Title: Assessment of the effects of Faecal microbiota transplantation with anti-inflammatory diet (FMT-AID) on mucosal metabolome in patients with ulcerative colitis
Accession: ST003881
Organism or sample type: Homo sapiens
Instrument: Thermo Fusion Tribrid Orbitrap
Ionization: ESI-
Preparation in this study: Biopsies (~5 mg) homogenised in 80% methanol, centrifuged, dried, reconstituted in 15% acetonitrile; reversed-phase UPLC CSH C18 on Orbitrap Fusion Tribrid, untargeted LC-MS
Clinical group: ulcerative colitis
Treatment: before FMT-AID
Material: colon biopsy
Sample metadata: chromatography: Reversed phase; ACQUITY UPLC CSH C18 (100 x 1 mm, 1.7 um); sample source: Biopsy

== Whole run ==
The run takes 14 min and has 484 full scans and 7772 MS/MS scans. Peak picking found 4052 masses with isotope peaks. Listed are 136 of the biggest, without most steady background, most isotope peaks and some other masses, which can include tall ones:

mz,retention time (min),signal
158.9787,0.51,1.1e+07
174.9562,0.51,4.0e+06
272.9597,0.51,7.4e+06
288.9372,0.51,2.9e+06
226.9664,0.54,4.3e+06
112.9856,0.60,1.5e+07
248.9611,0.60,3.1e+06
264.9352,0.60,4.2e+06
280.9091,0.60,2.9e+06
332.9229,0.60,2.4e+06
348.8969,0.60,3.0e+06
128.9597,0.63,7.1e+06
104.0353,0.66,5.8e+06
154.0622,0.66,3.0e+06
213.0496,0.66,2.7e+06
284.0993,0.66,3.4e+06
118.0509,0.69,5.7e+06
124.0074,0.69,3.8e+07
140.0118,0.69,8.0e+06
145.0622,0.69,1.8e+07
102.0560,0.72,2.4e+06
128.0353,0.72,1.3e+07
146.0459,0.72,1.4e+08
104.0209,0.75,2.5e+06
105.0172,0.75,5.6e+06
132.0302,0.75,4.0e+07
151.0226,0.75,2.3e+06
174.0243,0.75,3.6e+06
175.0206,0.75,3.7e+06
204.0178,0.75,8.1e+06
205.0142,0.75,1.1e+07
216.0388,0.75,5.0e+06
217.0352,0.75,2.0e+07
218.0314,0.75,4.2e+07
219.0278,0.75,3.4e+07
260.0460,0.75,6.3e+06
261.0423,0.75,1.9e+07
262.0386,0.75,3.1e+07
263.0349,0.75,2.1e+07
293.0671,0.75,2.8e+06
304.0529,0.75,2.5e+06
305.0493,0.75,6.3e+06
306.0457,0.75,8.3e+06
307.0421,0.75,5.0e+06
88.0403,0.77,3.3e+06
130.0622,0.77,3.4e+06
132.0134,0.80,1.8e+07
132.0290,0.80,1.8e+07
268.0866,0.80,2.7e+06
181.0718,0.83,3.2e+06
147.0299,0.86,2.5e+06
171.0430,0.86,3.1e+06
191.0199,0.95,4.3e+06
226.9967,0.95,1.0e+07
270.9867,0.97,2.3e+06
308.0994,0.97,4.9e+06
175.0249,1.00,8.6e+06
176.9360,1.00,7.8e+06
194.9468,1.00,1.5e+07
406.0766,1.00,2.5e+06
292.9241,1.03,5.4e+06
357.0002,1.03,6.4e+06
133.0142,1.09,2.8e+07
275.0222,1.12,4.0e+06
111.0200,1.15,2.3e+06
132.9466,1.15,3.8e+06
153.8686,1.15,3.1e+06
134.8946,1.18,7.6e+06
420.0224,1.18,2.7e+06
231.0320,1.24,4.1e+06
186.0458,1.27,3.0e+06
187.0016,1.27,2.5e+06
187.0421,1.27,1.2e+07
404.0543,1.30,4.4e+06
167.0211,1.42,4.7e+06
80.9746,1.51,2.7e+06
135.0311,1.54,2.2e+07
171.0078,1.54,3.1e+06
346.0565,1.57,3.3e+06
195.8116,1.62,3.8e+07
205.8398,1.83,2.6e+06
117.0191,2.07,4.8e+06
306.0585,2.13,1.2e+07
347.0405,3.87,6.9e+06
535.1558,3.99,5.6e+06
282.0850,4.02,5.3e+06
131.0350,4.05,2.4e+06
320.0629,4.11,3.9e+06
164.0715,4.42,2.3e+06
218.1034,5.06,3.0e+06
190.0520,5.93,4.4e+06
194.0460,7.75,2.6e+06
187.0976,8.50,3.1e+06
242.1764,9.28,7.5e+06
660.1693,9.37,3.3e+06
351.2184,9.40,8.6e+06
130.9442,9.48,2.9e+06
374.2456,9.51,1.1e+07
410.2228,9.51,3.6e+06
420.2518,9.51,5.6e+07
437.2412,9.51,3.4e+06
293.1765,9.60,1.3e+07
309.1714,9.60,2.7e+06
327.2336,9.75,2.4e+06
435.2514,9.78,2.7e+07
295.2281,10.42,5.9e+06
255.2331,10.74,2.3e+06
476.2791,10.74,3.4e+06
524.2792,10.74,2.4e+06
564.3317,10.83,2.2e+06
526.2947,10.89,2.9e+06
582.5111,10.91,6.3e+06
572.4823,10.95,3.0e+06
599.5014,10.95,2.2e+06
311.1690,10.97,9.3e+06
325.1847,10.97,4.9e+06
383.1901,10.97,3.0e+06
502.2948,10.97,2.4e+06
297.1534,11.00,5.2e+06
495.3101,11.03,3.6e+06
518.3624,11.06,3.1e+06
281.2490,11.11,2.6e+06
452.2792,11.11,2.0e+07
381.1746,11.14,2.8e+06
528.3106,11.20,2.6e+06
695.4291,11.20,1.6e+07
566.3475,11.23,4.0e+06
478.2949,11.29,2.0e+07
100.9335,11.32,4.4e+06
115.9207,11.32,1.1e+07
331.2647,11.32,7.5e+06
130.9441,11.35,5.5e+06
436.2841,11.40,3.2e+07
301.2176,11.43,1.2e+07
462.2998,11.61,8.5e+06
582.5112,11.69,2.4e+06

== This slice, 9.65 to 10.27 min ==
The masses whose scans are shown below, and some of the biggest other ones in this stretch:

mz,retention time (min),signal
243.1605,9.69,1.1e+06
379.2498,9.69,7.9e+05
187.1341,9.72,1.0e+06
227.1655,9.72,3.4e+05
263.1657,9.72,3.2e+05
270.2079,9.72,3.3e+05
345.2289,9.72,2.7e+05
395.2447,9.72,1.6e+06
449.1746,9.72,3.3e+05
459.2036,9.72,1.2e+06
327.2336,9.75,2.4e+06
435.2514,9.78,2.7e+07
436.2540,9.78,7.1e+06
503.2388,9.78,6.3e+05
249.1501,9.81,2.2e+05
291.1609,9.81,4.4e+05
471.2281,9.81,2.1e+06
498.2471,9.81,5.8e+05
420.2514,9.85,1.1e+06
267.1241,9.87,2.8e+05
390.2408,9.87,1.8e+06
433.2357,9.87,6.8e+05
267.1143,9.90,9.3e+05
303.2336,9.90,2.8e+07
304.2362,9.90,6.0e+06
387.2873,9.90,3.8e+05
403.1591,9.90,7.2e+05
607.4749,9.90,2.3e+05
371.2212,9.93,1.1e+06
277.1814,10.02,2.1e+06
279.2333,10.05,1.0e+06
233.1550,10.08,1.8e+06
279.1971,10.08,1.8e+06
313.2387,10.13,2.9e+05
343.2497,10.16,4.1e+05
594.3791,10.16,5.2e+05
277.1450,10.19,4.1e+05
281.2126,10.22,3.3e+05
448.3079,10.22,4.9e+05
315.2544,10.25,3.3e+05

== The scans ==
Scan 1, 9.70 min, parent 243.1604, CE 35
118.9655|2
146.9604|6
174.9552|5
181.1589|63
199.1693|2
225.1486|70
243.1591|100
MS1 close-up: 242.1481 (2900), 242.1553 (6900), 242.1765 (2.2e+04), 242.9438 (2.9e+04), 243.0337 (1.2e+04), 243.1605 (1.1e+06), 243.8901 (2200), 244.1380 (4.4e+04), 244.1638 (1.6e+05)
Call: Neutral formula C13H24O4 ([M-H]-); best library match Brassylic acid, SMILES O=C(O)CCCCCCCCCCCC(=O)O. Chain isomers are possible. Belongs to Lipids and lipid-like molecules / Fatty Acyls.
Fragment ions: 243.1591: C13H23O4- (precursor); 225.1486: C13H21O3- (H2O lost); 199.1693: C12H23O2- (CO2 lost); 181.1589: C12H21O- (CH2O3 lost)

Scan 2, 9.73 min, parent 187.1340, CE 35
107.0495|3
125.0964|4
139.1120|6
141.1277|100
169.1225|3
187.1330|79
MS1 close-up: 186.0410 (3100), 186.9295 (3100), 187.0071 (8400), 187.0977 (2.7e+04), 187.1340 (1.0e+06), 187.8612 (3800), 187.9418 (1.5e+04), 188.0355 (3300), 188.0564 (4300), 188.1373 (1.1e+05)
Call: The ion is C10H19O3-. (p = 1.00). Likely class: Fatty Acyls.
Fragment ions: 187.1330: C10H19O3- (precursor); 141.1277: C9H17O- (CH2O2 lost); 139.1120: C9H15O- (CH4O2 lost); 125.0964: C8H13O- (C2H6O2 lost)

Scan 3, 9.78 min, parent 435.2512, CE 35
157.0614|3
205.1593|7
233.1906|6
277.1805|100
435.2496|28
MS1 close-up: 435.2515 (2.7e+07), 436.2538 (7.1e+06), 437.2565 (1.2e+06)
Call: Likely formula C23H36N2O6 ([M-H]-, ion C23H35N2O6-). (p = 0.97). Likely class: Carboxylic acids and derivatives.
Chance of each structure for C23H36N2O6 [M-H]-: CC(C)(C)c1cc(CCC(=O)OCCNC(=O)C(=O)NCCO)cc(C(C)(C)C)c1O (in silico) 0.21; other 0.79
Fragment ions: 435.2496: C23H35N2O6- (precursor); 277.1805: C17H25O3-; 233.1906: C16H25O-; 205.1593: C14H21O-

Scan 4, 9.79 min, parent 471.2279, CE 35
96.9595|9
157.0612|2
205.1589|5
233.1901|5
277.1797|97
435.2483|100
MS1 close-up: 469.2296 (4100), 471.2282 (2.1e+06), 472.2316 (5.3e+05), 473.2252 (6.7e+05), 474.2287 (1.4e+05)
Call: Appears at about the same time as scan 3, and together they fit one molecule, C23H36N2O6, as [M-H]- there and [M+Cl]- here. So this ion is probably C23H36ClN2O6-.
Chance of each structure for C23H36N2O6 [M+Cl]-: CC(C)(C)c1cc(CCC(=O)OCCNC(=O)C(=O)NCCO)cc(C(C)(C)C)c1O (in silico) 0.21; other 0.79
Fragment ions: 435.2483: C23H35N2O6- (HCl lost); 277.1797: C17H25O3-; 233.1901: C16H25O-; 205.1589: C14H21O-

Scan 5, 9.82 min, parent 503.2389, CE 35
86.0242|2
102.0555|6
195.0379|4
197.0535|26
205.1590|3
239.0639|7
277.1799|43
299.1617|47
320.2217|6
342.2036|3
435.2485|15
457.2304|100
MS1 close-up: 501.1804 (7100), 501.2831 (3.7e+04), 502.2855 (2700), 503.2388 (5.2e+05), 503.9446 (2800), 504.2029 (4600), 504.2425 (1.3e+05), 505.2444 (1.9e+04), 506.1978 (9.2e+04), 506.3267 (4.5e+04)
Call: Comes out with scan 3, and the two masses fit one molecule, C23H36N2O6, as [M-H]- there and [M-H+HCOONa]- here. That would make the ion C24H36N2NaO8-.
Fragment ions: 457.2304: C23H34N2NaO6- (CH2O2 lost); 435.2485: C23H35N2O6- (CHNaO2 lost); 320.2217: C19H30NO3-; 299.1617: C17H24NaO3-; 277.1799: C17H25O3-; 239.0639: C8H12N2NaO5-; 197.0535: C6H10N2NaO4-; 195.0379: C6H8N2NaO4-; 102.0555: C4H8NO2-

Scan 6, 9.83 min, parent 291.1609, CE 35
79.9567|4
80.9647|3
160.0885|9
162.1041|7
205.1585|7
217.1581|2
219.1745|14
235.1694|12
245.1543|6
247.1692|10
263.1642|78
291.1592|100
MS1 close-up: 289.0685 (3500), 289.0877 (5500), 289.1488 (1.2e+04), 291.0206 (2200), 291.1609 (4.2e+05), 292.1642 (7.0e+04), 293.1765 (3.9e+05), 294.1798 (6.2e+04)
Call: The ion is C17H23O4-. (p = 1.00).
Fragment ions: 291.1592: C17H23O4- (precursor); 263.1642: C16H23O3- (CO lost); 247.1692: C16H23O2- (CO2 lost); 245.1543: C16H21O2- (CH2O2 lost); 235.1694: C15H23O2- (C2O2 lost); 219.1745: C15H23O- (C2O3 lost); 205.1585: C14H21O- (C3H2O3 lost); 160.0885: C11H12O-•

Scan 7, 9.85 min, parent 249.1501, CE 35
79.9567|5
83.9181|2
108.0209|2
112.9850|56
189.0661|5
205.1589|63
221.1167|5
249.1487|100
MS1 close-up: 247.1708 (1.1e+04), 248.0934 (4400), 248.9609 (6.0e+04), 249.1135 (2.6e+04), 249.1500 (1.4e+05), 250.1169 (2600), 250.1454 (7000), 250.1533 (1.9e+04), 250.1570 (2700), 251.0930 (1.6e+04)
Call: Likely formula C15H22O3 ([M-H]-, ion C15H21O3-). (p = 0.97).
Chance of each structure for C15H22O3 [M-H]-: 3,5-Di-Tert-Butyl-4-Hydroxybenzoic Acid, CC(C)(C)c1cc(C(=O)O)cc(C(C)(C)C)c1O 0.15; 3,5-ditert-butyl-2-hydroxybenzoic acid, CC(C)(C)c1cc(C(=O)O)c(O)c(C(C)(C)C)c1 0.06; other 0.79
Fragment ions: 249.1487: C15H21O3- (precursor); 221.1167: C13H17O3- (C2H4 lost); 205.1589: C14H21O- (CO2 lost)

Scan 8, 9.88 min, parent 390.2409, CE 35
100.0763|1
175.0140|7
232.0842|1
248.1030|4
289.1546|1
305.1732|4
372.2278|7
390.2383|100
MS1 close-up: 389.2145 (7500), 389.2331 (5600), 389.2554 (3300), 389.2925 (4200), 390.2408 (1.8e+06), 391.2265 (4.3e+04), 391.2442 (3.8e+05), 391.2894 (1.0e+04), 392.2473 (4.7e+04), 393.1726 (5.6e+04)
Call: Likely formula C21H33N3O4 ([M-H]-, ion C21H32N3O4-). (p = 0.91).
Chance of each structure for C21H33N3O4 [M-H]-: CC(C)(C)C(=O)Nc1cc(NC(=O)C(C)(C)C)c(O)c(NC(=O)C(C)(C)C)c1 (in silico) 0.14; CC(C)(C)NC(=O)c1cc(NC(=O)C(C)(C)C)c(O)c(NC(=O)C(C)(C)C)c1 0.06; CC(C)(C)NC(=O)c1cc(NC(=O)C(C)(C)C)cc(NC(=O)C(C)(C)C)c1O 0.03; other 0.77
Fragment ions: 390.2383: C21H32N3O4- (precursor); 372.2278: C21H30N3O3- (H2O lost); 289.1546: C16H21N2O3-; 248.1030: C12H14N3O3-; 232.0842: C12H12N2O3-•; 100.0763: C5H10NO-

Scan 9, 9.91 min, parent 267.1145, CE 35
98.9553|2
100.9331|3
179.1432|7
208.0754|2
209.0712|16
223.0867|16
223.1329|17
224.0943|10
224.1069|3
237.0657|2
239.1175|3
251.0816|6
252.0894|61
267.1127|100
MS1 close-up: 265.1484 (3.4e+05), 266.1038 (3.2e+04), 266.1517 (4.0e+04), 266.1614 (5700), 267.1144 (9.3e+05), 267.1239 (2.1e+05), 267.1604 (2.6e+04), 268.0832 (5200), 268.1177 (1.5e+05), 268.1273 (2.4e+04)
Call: Likely formula C16H16N2O2 ([M-H]-, ion C16H15N2O2-). (p = 0.98).
Chance of each structure for C16H16N2O2 [M-H]-: CC1=CC(C)=NC1=C1C(=O)C(c2[nH]c(C)cc2C)C1=O 0.24; CC1=CC(C)N2C(=O)C3=C4C(C)=CC(C)N4C(=O)C3=C12 0.14; C=C1C=C(C)c2cc3c(C)cc(O)nc3c(O)c2N1C 0.04; other 0.58
Fragment ions: 267.1127: C16H15N2O2- (precursor); 252.0894: C15H12N2O2-•; 251.0816: C15H11N2O2- (CH4 lost); 239.1175: C15H15N2O- (CO lost); 224.1069: C15H14NO- (HNCO lost); 224.0943: C14H12N2O-•; 223.0867: C14H11N2O- (C2H4O lost); 209.0712: C13H9N2O- (C3H6O lost)

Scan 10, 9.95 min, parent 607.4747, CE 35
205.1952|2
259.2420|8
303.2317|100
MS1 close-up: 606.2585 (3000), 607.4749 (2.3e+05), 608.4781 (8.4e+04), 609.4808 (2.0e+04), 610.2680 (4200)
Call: The ion is C40H63O4-. (p = 1.00). Likely class: Fatty Acyls.
Fragment ions: 303.2317: C20H31O2-; 259.2420: C19H31-

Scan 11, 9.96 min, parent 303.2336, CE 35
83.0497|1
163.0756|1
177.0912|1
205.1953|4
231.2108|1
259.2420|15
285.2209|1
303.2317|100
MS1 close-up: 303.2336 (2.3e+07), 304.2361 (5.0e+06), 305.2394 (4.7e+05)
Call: C20H32O2, [M-H]-: FA 20:4 or an isomer (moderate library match). The chain is known only by its carbons and double bonds. Belongs to fatty acid.
Fragment ions: 303.2317: C20H31O2- (precursor); 285.2209: C20H29O- (H2O lost); 259.2420: C19H31- (CO2 lost); 231.2108: C17H27- (C3H4O2 lost); 205.1953: C15H25- (C5H6O2 lost); 177.0912: C11H13O2-; 163.0756: C10H11O2-; 83.0497: C5H7O-

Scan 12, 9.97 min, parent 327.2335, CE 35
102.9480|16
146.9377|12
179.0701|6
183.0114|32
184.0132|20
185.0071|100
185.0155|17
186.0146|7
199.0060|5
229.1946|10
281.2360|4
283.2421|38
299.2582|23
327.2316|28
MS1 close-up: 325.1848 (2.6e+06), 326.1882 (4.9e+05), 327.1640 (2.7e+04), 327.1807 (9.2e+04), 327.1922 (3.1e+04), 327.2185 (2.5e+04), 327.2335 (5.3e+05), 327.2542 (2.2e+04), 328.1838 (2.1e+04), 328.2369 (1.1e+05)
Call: The ion is C22H31O2-.

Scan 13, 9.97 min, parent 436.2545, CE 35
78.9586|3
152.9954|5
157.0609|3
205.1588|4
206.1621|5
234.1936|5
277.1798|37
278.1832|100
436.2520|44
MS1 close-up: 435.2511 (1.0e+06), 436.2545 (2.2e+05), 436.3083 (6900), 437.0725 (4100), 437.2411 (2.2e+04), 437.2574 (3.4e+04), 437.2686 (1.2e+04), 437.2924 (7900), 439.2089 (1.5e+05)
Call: Likely formula C23H36N2O6 ([M-H]-, ion C23H35N2O6-). (p = 0.86) Likely class: Carboxylic acids and derivatives. What was isolated is the M+1 isotope of that ion.

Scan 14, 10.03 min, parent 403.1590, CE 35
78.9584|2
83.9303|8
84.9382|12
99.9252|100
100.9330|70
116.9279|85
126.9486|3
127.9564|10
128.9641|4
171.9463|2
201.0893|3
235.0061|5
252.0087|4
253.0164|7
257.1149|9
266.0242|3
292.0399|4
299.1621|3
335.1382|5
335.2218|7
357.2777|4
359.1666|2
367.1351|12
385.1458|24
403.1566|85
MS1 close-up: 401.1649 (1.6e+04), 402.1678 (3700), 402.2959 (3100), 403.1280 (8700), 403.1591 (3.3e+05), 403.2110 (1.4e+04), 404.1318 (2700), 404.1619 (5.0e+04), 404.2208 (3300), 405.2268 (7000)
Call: Likely iron adduct ion: FeC18H34NO3Cl-. (p = 0.53)

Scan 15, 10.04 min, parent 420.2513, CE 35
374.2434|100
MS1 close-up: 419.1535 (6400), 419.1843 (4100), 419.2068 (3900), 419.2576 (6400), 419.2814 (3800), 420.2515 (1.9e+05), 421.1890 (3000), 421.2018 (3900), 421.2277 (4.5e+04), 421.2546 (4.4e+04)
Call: The ion is C22H34N3O5-. A better scan would help confirm this. (p = 0.96).
Fragment ions: 374.2434: C21H32N3O3- (CH2O2 lost)

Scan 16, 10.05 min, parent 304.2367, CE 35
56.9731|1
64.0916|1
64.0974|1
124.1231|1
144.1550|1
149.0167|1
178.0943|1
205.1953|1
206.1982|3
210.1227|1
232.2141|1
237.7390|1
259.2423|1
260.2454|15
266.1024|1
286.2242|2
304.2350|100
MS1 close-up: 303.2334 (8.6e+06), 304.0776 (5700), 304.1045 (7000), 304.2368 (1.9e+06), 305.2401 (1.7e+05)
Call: The ion is C20H31O2-. What was isolated is the M+1 isotope of that ion.

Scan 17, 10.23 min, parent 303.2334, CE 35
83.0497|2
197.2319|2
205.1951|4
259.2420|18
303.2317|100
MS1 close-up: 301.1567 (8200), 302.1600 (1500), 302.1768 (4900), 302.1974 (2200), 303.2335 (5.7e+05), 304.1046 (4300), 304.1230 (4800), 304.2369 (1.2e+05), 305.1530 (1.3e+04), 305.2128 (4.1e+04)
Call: The ion is C20H31O2-. (p = 1.00). Likely class: Fatty Acyls. Possibly formed in the source.
Fragment ions: 303.2317: C20H31O2- (precursor); 259.2420: C19H31- (CO2 lost); 205.1951: C15H25- (C5H6O2 lost); 83.0497: C5H7O-

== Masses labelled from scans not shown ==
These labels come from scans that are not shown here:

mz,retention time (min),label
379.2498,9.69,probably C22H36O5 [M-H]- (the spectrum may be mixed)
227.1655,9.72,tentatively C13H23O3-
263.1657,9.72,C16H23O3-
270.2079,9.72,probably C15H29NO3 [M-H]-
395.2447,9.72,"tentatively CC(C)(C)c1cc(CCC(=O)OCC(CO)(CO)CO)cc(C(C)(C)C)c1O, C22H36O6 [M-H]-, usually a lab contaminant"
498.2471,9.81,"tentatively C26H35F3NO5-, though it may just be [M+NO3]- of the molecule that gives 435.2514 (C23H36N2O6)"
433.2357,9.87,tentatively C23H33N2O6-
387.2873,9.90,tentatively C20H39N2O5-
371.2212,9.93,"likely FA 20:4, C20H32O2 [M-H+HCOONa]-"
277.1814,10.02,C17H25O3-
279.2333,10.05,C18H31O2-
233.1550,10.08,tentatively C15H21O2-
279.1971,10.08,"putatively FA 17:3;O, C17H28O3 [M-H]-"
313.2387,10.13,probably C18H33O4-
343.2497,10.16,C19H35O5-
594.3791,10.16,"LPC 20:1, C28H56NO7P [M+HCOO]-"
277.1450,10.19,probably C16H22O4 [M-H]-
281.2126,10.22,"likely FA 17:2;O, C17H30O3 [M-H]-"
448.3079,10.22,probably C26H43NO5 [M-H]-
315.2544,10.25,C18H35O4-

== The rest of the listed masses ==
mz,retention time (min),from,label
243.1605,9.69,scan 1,"putatively Brassylic acid or an isomer, C13H24O4 [M-H]-, usually a lab contaminant"
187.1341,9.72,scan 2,C10H19O3-
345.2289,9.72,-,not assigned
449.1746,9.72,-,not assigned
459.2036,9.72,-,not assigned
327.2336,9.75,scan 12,probably C22H31O2-
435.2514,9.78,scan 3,probably C23H36N2O6 [M-H]-
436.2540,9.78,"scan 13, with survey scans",probably an isotope peak of 435.2514
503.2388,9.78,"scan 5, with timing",probably [M-H+HCOONa]- of the molecule that gives 435.2514 (C23H36N2O6)
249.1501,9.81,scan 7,probably C15H22O3 [M-H]-
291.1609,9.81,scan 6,C17H23O4-
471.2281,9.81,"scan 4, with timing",probably [M+Cl]- of the molecule that gives 435.2514 (C23H36N2O6)
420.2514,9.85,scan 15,probably C22H34N3O5-
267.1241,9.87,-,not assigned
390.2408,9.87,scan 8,probably C21H33N3O4 [M-H]-
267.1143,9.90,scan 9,probably C16H16N2O2 [M-H]-
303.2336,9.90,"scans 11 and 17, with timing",probably [M-H]- of the molecule that gives 371.2212 (likely FA 20:4)
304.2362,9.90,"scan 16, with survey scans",probably an isotope peak of 303.2336
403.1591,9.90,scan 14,probably an iron adduct ion
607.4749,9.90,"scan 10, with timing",probably [2M-H]- of the molecule that gives 371.2212 (likely FA 20:4)

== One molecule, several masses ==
- At 9.78 min, 3 masses probably come from one molecule, C23H36N2O6: 435.2514 [M-H]-, 471.2281 [M+Cl]- and 503.2388 [M-H+HCOONa]-.
- At 9.93 min, 3 masses probably come from one molecule, likely FA 20:4 (C20H32O2): 371.2212 [M-H+HCOONa]-, 303.2336 [M-H]- and 607.4749 [2M-H]-.